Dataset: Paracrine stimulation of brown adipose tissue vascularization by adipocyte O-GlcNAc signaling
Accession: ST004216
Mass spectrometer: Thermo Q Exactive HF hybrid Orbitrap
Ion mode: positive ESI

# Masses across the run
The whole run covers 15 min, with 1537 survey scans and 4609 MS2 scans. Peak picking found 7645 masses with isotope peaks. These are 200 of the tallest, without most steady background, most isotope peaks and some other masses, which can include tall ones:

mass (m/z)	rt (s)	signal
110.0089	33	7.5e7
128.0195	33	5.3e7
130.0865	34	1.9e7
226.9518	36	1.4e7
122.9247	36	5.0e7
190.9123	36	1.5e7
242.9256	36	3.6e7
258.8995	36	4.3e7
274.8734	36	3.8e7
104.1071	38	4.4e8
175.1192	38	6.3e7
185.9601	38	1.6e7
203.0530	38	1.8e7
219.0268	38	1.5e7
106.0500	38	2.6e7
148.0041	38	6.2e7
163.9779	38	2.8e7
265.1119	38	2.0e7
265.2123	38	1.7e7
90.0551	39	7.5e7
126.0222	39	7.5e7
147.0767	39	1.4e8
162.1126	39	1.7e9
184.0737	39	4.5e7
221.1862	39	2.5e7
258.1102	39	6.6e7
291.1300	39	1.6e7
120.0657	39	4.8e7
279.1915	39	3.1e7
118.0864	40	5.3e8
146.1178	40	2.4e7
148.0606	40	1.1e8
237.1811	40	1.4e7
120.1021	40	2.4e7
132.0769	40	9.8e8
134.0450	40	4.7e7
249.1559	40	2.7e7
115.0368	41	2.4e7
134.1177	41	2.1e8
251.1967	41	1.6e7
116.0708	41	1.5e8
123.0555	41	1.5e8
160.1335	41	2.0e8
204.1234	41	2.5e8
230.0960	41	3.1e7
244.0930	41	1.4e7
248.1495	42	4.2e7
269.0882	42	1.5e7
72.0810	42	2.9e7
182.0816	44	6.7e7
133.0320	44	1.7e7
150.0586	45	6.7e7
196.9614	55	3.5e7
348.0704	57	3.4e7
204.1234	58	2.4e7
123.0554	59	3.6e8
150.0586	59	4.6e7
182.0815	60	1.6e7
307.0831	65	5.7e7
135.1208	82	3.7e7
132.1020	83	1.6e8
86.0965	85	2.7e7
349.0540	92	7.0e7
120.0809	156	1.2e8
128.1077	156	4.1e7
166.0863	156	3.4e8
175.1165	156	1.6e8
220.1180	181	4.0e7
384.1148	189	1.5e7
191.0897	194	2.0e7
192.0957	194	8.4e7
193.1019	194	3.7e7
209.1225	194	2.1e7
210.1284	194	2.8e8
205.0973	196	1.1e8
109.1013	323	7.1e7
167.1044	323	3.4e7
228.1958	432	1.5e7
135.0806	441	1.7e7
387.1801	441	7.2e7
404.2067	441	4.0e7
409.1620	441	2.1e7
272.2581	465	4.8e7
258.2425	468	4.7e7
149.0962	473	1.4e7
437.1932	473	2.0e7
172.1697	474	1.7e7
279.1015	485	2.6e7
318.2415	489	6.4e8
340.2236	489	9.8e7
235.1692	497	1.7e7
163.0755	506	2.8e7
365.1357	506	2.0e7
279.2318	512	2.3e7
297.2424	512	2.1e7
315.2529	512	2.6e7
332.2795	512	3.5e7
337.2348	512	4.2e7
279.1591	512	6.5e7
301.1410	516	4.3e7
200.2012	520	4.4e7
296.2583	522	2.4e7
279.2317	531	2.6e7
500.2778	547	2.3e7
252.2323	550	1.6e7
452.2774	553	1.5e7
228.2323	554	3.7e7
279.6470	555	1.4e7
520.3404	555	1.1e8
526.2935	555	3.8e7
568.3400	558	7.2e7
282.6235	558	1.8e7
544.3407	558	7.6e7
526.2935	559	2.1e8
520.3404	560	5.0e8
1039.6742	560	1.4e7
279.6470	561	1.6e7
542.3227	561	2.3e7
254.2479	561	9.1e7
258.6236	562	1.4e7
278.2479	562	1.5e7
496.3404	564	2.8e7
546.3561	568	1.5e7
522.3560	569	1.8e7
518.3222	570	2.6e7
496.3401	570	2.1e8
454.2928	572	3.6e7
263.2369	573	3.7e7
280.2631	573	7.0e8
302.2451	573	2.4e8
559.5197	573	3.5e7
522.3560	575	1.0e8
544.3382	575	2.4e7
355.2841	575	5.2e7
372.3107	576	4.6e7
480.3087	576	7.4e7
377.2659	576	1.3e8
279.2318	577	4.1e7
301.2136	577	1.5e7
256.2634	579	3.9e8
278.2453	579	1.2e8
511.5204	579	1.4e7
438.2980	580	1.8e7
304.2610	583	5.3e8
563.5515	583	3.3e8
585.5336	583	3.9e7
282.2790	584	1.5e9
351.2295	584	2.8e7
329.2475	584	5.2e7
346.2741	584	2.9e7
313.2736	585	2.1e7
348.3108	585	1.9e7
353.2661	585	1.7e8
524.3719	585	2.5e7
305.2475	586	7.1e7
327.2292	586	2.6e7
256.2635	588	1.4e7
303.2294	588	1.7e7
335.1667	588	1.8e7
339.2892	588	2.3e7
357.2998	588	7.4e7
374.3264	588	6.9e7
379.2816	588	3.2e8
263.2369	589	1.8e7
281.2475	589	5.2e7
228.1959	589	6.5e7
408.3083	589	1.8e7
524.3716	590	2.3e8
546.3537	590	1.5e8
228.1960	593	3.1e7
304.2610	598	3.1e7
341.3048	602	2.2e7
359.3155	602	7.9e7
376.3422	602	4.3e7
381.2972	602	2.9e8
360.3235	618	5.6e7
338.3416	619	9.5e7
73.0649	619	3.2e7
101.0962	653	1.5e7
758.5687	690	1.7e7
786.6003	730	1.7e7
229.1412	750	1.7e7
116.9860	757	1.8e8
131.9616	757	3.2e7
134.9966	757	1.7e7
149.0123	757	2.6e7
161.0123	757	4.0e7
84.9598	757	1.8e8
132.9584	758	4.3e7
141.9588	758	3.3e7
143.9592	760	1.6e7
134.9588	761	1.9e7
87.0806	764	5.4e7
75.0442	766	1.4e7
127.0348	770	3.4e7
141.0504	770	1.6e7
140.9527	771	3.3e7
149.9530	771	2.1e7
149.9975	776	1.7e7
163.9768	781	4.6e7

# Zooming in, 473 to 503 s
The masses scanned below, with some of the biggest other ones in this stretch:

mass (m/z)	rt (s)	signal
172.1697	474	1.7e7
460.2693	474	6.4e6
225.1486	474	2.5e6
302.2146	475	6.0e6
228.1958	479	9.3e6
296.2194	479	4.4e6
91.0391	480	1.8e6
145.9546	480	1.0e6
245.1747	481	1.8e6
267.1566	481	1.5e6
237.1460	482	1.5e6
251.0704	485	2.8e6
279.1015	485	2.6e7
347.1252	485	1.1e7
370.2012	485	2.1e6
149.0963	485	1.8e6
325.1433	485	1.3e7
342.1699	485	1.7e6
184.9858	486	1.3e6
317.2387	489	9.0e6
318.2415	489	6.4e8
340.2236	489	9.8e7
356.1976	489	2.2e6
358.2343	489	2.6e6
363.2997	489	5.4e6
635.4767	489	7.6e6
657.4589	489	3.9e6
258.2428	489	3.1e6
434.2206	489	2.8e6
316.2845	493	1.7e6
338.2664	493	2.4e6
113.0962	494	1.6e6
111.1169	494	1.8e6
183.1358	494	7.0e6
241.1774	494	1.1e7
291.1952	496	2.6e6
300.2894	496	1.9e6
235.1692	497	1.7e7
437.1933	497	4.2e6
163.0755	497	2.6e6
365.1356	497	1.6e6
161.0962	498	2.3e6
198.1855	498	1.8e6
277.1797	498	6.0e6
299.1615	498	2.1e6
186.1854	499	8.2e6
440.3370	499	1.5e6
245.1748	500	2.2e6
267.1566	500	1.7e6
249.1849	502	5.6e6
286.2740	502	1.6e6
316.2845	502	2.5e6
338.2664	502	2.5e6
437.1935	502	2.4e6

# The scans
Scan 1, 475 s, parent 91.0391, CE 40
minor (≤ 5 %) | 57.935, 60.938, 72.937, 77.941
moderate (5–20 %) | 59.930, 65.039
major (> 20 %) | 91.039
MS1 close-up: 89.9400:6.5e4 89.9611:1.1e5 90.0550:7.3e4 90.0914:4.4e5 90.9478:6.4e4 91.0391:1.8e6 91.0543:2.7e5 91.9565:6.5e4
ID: Ion C3H7O3+, likely [M+H]+ of C3H6O3; structure open.

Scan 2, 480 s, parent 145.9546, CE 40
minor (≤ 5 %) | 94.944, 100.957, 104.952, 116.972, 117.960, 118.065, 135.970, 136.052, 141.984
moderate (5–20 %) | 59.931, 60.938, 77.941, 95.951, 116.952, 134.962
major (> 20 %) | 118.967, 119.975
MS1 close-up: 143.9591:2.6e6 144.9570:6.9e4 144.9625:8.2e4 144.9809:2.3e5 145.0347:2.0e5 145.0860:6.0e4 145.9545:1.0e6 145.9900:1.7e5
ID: Likely inorganic or metal-containing ion.

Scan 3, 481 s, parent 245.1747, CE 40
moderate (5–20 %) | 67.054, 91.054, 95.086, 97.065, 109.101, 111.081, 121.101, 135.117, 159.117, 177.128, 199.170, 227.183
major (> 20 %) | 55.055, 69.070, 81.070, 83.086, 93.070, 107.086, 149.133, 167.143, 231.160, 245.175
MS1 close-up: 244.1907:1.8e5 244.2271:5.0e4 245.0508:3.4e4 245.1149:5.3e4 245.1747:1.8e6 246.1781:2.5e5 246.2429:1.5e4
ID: Ion C13H25O4+, likely [M+H]+ of C13H24O4; structure open.
Assigned peaks:
  245.175: precursor
  231.160: C12H23O4+
  199.170: C12H23O2+
  177.128: C12H17O+
  167.143: C11H19O+
  159.117: C12H15+
  149.133: C11H17+
  135.117: C10H15+
  121.101: C9H13+
  111.081: C7H11O+
  109.101: C8H13+
  107.086: C8H11+
  97.065: C6H9O+
  95.086: C7H11+
  93.070: C7H9+
  91.054: C7H7+
  83.086: C6H11+
  81.070: C6H9+
  69.070: C5H9+
  67.054: C5H7+
  55.055: C4H7+
Candidates for C13H24O4 [M+H]+, with the chance of each:
  12-methoxy-12-oxododecanoic acid, COC(=O)CCCCCCCCCCC(=O)O 0.15
  Brassylic acid, O=C(O)CCCCCCCCCCCC(=O)O 0.03
  not listed 0.82

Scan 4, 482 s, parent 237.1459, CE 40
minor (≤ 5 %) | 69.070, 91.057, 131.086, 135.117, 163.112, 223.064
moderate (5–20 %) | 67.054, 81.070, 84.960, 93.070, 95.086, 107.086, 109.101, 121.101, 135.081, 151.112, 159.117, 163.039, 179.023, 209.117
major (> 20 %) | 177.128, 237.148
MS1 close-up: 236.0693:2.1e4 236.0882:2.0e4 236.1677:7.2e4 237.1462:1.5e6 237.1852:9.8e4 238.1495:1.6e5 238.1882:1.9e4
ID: Ion formula probably C12H22NaO3+. This spectrum alone may not be enough to confirm it.
Assigned peaks:
  237.148: precursor
  177.128: C12H17O+
  163.112: C11H15O+
  159.117: C12H15+
  151.112: C10H15O+
  135.117: C10H15+
  135.081: C9H11O+
  131.086: C10H11+
  121.101: C9H13+
  109.101: C8H13+
  107.086: C8H11+
  95.086: C7H11+
  93.070: C7H9+
  81.070: C6H9+
  69.070: C5H9+
  67.054: C5H7+

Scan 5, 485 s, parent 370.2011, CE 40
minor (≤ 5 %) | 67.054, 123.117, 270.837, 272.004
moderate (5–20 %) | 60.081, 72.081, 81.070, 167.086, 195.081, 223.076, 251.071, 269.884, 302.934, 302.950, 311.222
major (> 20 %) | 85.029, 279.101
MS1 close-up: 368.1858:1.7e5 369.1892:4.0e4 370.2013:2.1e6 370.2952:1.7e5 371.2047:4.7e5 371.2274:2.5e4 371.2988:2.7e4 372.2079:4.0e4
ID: Formula candidates: C22H28NO4+, score 0.75. Under C22H28NO4+: fragment formulas: 223.076 C15H11O2+, 195.081 C14H11O+, 167.086 C13H11+, 123.117 C9H15+, 85.029 C4H5O2+, 81.070 C6H9+, 72.081 C4H10N+, 67.054 C5H7+, 60.081 C3H10N+.

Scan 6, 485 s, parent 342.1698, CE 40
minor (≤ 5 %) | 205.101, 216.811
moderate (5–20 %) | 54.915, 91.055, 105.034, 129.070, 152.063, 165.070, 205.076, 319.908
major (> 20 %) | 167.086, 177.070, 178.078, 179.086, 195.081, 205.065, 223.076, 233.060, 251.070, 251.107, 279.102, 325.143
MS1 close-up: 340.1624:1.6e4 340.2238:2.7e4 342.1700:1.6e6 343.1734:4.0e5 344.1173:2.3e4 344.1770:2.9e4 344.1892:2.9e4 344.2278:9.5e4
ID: Ion C20H24NO4+, likely [M+NH4]+ of C20H20O4; structure open.
Assigned peaks:
  325.143: C20H21O4+
  279.102: C18H15O3+
  251.107: C17H15O2+
  223.076: C15H11O2+
  205.101: C16H13+
  195.081: C14H11O+
  179.086: C14H11+
  178.078: C14H10+•
  177.070: C14H9+
  167.086: C13H11+
  165.070: C13H9+
  129.070: C10H9+
  105.034: C7H5O+
  91.055: C7H7+
Candidates for C20H20O4 [M+NH4]+, with the chance of each:
  diethyl (E)-2,3-diphenylbut-2-enedioate, CCOC(=O)C(=C(C(=O)OCC)c1ccccc1)c1ccccc1 0.50
  diethyl 9,10-dihydrophenanthrene-4,5-dicarboxylate, CCOC(=O)c1cccc2c1-c1c(cccc1C(=O)OCC)CC2 0.03
  not listed 0.47

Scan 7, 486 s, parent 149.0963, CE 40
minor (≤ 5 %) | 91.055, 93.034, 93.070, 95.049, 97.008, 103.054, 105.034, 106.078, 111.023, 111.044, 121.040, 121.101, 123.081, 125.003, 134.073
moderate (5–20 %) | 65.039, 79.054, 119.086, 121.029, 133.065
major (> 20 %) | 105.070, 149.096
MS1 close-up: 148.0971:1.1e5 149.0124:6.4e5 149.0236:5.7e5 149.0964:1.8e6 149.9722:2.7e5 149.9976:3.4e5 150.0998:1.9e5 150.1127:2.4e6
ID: Composition C10H13O+; not identified further.
Assigned peaks:
  149.096: precursor
  134.073: C9H10O+•
  133.065: C9H9O+
  123.081: C8H11O+
  121.101: C9H13+
  119.086: C9H11+
  106.078: C8H10+•
  105.070: C8H9+
  103.054: C8H7+
  95.049: C6H7O+
  93.070: C7H9+
  93.034: C6H5O+
  91.055: C7H7+
  79.054: C6H7+
  65.039: C5H5+
Candidates, with the chance of each:
  Mesitaldehyde, Cc1cc(C)c(C=O)c(C)c1 as [M+H]+ 0.22
  durohydroquinone, Cc1c(C)c(O)c(C)c(C)c1O as [M+H-H2O]+ 0.06
  not listed 0.72

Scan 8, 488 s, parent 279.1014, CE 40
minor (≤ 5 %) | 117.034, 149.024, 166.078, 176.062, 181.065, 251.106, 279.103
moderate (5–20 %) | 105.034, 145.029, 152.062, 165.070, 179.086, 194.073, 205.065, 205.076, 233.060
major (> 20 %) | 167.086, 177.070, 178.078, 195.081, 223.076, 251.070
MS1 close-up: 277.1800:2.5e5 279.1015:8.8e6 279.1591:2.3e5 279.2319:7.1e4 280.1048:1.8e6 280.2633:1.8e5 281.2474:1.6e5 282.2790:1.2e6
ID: Composition C18H15O3+; not identified further.
Assigned peaks:
  279.103: precursor
  251.070: C16H11O3+
  233.060: C16H9O2+
  223.076: C15H11O2+
  205.065: C15H9O+
  195.081: C14H11O+
  179.086: C14H11+
  178.078: C14H10+•
  177.070: C14H9+
  167.086: C13H11+
  165.070: C13H9+
  152.062: C12H8+•
  145.029: C9H5O2+
  105.034: C7H5O+

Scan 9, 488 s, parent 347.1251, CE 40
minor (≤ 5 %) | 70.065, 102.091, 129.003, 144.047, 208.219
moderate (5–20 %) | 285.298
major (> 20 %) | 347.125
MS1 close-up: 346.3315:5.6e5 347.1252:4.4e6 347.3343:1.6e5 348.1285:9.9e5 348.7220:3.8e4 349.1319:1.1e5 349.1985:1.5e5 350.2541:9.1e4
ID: Appears at about the same time as scan 6, and the two masses fit one molecule, C20H20O4, as [M+NH4]+ there and [M+Na]+ here. From this scan alone: Precursor loses C8H13NO5 to 144.047.

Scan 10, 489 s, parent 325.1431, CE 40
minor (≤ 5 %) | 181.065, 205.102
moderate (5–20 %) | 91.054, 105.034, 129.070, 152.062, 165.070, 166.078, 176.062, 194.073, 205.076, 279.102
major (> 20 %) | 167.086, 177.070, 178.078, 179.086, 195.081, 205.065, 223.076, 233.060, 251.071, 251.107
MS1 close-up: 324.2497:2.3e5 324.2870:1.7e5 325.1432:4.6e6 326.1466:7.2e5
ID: Elutes with scan 6, and together they fit one molecule, C20H20O4, as [M+NH4]+ there and [M+H]+ here. The ion is then C20H21O4+.
Assigned peaks:
  279.102: C18H15O3+
  251.107: C17H15O2+
  251.071: C16H11O3+
  223.076: C15H11O2+
  205.065: C15H9O+
  195.081: C14H11O+
  194.073: C14H10O+•
  179.086: C14H11+
  178.078: C14H10+•
  177.070: C14H9+
  167.086: C13H11+
  165.070: C13H9+
  129.070: C10H9+
  105.034: C7H5O+
  91.054: C7H7+
Candidates for C20H20O4 [M+H]+, with the chance of each:
  diethyl (E)-2,3-diphenylbut-2-enedioate, CCOC(=O)C(=C(C(=O)OCC)c1ccccc1)c1ccccc1 0.34
  not listed 0.66

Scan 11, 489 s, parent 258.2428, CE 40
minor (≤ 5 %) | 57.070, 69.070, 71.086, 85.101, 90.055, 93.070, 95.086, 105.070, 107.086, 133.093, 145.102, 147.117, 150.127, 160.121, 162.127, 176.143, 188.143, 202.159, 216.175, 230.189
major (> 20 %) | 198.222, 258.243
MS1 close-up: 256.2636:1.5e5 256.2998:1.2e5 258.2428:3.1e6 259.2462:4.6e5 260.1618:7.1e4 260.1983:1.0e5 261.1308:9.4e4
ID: Ion C15H32NO2+, likely [M+H]+ of C15H31NO2; structure open. Class: Carboxylic acids and derivatives.
Assigned peaks:
  258.243: precursor
  198.222: C13H28N+
  57.070: C4H9+
Candidates for C15H31NO2 [M+H]+, with the chance of each:
  3-(dodecylamino)propanoic acid, CCCCCCCCCCCCNCCC(=O)O 0.51
  not listed 0.49

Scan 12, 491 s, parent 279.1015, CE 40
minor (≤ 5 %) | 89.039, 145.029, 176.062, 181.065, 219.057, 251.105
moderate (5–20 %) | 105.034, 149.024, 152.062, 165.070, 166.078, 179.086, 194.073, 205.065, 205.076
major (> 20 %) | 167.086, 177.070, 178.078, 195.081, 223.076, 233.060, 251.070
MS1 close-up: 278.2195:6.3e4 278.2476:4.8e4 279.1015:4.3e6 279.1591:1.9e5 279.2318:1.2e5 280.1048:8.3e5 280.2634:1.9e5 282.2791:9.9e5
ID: Ion C18H15O3+, likely [M+H]+ of C18H14O3; structure open.
Assigned peaks:
  251.070: C16H11O3+
  233.060: C16H9O2+
  223.076: C15H11O2+
  205.065: C15H9O+
  195.081: C14H11O+
  179.086: C14H11+
  178.078: C14H10+•
  177.070: C14H9+
  167.086: C13H11+
  165.070: C13H9+
  152.062: C12H8+•
  149.024: C8H5O3+
  105.034: C7H5O+
Candidates for C18H14O3 [M+H]+, with the chance of each:
  2-ethoxy-3-phenylnaphthalene-1,4-dione, CCOC1=C(c2ccccc2)C(=O)c2ccccc2C1=O 0.34
  2-ethoxy-6-phenylnaphthalene-1,4-dione, CCOC1=CC(=O)c2cc(-c3ccccc3)ccc2C1=O 0.12
  2-(4-ethoxyphenyl)naphthalene-1,4-dione, CCOc1ccc(C2=CC(=O)c3ccccc3C2=O)cc1 0.05
  2-ethoxy-5-phenylnaphthalene-1,4-dione, CCOC1=CC(=O)c2c(cccc2-c2ccccc2)C1=O 0.03
  not listed 0.46

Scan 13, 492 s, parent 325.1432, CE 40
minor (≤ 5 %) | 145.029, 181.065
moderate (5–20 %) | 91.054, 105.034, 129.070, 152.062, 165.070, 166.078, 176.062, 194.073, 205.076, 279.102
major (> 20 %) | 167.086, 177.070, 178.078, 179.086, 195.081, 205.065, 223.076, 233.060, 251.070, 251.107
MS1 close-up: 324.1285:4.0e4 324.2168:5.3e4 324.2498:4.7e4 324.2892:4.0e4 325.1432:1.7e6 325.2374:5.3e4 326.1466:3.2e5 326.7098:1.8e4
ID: Elutes with scan 6, and together they fit one molecule, C20H20O4, as [M+NH4]+ there and [M+H]+ here. That would make the ion C20H21O4+.
Assigned peaks:
  279.102: C18H15O3+
  251.107: C17H15O2+
  251.070: C16H11O3+
  223.076: C15H11O2+
  205.065: C15H9O+
  195.081: C14H11O+
  181.065: C13H9O+
  179.086: C14H11+
  178.078: C14H10+•
  177.070: C14H9+
  167.086: C13H11+
  165.070: C13H9+
  152.062: C12H8+•
  145.029: C9H5O2+
  129.070: C10H9+
  105.034: C7H5O+
  91.054: C7H7+
Candidates for C20H20O4 [M+H]+, with the chance of each:
  diethyl (E)-2,3-diphenylbut-2-enedioate, CCOC(=O)C(=C(C(=O)OCC)c1ccccc1)c1ccccc1 0.34
  not listed 0.66

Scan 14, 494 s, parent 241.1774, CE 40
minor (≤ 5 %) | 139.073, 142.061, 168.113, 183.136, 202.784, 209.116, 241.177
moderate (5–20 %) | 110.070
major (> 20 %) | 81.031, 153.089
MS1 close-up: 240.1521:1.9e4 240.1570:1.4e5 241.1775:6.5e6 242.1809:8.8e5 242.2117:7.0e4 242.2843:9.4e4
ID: Formula candidates: C12H26NaO3+, score 0.16.

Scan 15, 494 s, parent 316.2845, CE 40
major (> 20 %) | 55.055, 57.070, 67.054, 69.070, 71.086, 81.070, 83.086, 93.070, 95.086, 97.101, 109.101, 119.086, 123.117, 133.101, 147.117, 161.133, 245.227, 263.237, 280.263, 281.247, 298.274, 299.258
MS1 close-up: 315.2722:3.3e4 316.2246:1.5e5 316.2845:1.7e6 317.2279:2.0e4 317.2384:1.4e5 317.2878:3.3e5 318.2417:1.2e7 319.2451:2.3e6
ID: Composition C18H38NO3+; not identified further.
Assigned peaks:
  299.258: C18H35O3+
  298.274: C18H36NO2+
  281.247: C18H33O2+
  280.263: C18H34NO+
  263.237: C18H31O+
  245.227: C18H29+
  161.133: C12H17+
  147.117: C11H15+
  133.101: C10H13+
  123.117: C9H15+
  119.086: C9H11+
  109.101: C8H13+
  97.101: C7H13+
  95.086: C7H11+
  93.070: C7H9+
  83.086: C6H11+
  81.070: C6H9+
  71.086: C5H11+
  69.070: C5H9+
  67.054: C5H7+
  57.070: C4H9+
  55.055: C4H7+

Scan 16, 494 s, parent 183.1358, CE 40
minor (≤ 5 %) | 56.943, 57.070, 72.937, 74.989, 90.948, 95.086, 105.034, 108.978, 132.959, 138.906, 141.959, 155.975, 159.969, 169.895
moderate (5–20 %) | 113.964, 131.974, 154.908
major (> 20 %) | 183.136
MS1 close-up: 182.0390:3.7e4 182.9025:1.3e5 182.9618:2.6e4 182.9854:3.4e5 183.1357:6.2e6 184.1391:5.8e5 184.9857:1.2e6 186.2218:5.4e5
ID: Likely inorganic or metal-containing ion.

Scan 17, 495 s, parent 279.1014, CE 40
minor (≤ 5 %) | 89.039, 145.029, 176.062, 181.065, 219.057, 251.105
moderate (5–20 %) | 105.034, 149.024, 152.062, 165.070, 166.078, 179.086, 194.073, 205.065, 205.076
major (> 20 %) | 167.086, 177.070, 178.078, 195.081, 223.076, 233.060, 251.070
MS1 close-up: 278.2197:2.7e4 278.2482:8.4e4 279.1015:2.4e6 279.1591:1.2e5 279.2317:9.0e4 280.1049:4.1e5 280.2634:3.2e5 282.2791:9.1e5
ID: Ion C18H15O3+, likely [M+H]+ of C18H14O3; structure open.
Assigned peaks:
  251.070: C16H11O3+
  233.060: C16H9O2+
  223.076: C15H11O2+
  205.065: C15H9O+
  195.081: C14H11O+
  194.073: C14H10O+•
  179.086: C14H11+
  178.078: C14H10+•
  177.070: C14H9+
  167.086: C13H11+
  165.070: C13H9+
  152.062: C12H8+•
  149.024: C8H5O3+
  105.034: C7H5O+
Candidates for C18H14O3 [M+H]+, with the chance of each:
  2-ethoxy-3-phenylnaphthalene-1,4-dione, CCOC1=C(c2ccccc2)C(=O)c2ccccc2C1=O 0.34
  2-ethoxy-6-phenylnaphthalene-1,4-dione, CCOC1=CC(=O)c2cc(-c3ccccc3)ccc2C1=O 0.12
  2-(4-ethoxyphenyl)naphthalene-1,4-dione, CCOc1ccc(C2=CC(=O)c3ccccc3C2=O)cc1 0.05
  2-ethoxy-5-phenylnaphthalene-1,4-dione, CCOC1=CC(=O)c2c(cccc2-c2ccccc2)C1=O 0.03
  not listed 0.46

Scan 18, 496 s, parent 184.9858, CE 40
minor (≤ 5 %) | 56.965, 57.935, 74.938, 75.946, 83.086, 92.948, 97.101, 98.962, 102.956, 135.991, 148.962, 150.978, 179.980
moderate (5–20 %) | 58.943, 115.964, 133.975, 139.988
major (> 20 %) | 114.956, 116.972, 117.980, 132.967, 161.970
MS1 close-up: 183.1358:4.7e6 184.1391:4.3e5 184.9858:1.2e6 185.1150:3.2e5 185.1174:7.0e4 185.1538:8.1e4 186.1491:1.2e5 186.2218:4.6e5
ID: Likely inorganic or metal-containing ion.

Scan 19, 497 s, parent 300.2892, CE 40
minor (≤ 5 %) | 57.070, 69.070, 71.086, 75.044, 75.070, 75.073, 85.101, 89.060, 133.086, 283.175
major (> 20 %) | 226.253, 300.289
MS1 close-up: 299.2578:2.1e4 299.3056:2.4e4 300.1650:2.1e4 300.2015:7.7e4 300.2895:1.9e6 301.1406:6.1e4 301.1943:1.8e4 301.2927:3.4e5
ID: Ion C18H38NO2+, likely [M+H]+ of C18H37NO2; structure open.
Assigned peaks:
  300.289: precursor
  226.253: C15H32N+

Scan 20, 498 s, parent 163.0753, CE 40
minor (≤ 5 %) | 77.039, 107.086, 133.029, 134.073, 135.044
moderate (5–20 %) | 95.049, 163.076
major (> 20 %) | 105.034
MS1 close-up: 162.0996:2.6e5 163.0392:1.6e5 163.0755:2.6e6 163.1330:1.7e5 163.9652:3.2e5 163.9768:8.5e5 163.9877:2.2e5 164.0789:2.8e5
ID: Composition C10H11O2+; not identified further.
Assigned peaks:
  163.076: precursor
  105.034: C7H5O+
  95.049: C6H7O+

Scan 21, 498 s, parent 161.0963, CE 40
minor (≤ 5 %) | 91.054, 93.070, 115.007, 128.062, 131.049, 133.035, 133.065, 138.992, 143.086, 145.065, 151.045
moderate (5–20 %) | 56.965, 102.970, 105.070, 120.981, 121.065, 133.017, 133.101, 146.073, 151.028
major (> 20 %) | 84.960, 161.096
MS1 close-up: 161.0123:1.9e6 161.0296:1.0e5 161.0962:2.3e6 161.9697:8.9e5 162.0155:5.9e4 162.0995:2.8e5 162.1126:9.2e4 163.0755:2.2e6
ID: Ion formula probably C11H13O+.

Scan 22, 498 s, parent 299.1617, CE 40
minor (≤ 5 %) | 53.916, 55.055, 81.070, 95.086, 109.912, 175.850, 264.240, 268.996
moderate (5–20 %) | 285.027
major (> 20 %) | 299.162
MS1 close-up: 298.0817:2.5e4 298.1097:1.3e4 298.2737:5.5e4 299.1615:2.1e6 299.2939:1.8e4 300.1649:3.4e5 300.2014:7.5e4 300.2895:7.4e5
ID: Composition C17H24NaO3+; not identified further. Another ion of the same compound would help confirm this.

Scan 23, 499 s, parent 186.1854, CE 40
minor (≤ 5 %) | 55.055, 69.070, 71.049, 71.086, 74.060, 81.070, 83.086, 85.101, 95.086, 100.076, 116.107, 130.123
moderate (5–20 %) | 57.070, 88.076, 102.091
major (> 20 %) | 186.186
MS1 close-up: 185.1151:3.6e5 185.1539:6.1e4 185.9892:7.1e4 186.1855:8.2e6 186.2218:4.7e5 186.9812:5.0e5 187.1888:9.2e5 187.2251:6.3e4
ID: [M+H]+ of C11H23NO; probably undecanamide, CCCCCCCCCCC(N)=O or a near isomer. Class: Fatty Acyls.
Assigned peaks:
  186.186: precursor
  130.123: C7H16NO+
  116.107: C6H14NO+
  102.091: C5H12NO+
  95.086: C7H11+
  88.076: C4H10NO+
  85.101: C6H13+
  83.086: C6H11+
  81.070: C6H9+
  74.060: C3H8NO+
  71.086: C5H11+
  71.049: C4H7O+
  69.070: C5H9+
  57.070: C4H9+

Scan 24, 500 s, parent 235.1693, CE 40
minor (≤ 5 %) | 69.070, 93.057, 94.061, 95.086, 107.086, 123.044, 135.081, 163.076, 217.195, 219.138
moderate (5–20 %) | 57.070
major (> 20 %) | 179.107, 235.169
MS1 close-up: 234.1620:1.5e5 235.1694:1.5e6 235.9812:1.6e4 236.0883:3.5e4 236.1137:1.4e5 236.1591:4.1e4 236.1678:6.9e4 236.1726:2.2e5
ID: Composition C15H23O2+; not identified further.
Assigned peaks:
  235.169: precursor
  179.107: C11H15O2+
  123.044: C7H7O2+
  57.070: C4H9+

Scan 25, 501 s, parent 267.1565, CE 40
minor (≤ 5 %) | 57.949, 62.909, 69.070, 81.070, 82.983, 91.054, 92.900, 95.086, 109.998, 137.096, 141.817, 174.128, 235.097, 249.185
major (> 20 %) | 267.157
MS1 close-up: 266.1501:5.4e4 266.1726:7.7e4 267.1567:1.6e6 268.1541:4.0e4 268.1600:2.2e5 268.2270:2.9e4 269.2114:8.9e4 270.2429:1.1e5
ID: Ion formula probably C13H24NaO4+. Another ion of the same compound would help confirm this.

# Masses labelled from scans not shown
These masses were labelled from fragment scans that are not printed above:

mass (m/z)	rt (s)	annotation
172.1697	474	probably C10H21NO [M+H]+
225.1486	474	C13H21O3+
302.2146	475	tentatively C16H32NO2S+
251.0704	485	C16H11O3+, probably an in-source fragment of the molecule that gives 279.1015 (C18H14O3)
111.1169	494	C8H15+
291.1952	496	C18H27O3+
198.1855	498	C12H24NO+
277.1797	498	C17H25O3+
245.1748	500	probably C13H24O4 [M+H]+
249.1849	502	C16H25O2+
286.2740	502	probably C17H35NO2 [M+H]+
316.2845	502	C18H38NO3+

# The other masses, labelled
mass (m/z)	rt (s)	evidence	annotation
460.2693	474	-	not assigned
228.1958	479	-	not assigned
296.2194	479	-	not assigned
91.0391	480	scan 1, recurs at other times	probably C3H6O3 [M+H]+ (perhaps background, or a peak's tail)
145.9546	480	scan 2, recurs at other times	probably an inorganic or metal-containing ion (perhaps background, or a peak's tail)
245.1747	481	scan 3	probably C13H24O4 [M+H]+
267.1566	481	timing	probably [M+Na]+ of the molecule that gives 245.1747 (C13H24O4)
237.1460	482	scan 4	tentatively C12H22NaO3+
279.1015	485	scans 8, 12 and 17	probably C18H14O3 [M+H]+
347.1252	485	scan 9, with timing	probably [M+Na]+ of the molecule that gives 325.1433 (C20H20O4)
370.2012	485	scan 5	not assigned
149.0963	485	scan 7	C10H13O+
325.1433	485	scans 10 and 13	probably C20H20O4 [M+H]+
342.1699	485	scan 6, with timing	probably [M+NH4]+ of the molecule that gives 325.1433 (C20H20O4)
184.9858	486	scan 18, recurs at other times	probably an inorganic or metal-containing ion (perhaps background, or a peak's tail)
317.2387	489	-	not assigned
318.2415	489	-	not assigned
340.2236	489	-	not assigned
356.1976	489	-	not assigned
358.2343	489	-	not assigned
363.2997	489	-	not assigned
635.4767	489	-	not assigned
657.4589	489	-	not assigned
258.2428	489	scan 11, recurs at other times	probably C15H31NO2 [M+H]+ (perhaps background, or a peak's tail)
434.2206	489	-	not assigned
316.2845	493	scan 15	C18H38NO3+
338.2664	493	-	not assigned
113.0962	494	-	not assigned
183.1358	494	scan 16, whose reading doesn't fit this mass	not assigned
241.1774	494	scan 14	not assigned
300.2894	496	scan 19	probably C18H37NO2 [M+H]+
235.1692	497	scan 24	C15H23O2+
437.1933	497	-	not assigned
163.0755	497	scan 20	C10H11O2+
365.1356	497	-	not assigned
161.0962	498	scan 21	tentatively C11H13O+
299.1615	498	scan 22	probably C17H24NaO3+
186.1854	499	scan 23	likely undecanamide or an isomer, C11H23NO [M+H]+
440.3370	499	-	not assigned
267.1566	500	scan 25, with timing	probably [M+Na]+ of the molecule that gives 245.1748 (C13H24O4)
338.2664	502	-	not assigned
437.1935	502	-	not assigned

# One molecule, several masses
- At 481 s, 2 masses probably come from one molecule, C13H24O4: 245.1747 [M+H]+ and 267.1566 [M+Na]+.
- At 485 s, 2 masses probably come from one molecule, C18H14O3: 279.1015 [M+H]+ and 251.0704 fragment.
- At 485 s, 3 masses probably come from one molecule, C20H20O4: 325.1433 [M+H]+, 347.1252 [M+Na]+ and 342.1699 [M+NH4]+.
- At 500 s, 2 masses probably come from one molecule, C13H24O4: 245.1748 [M+H]+ and 267.1566 [M+Na]+.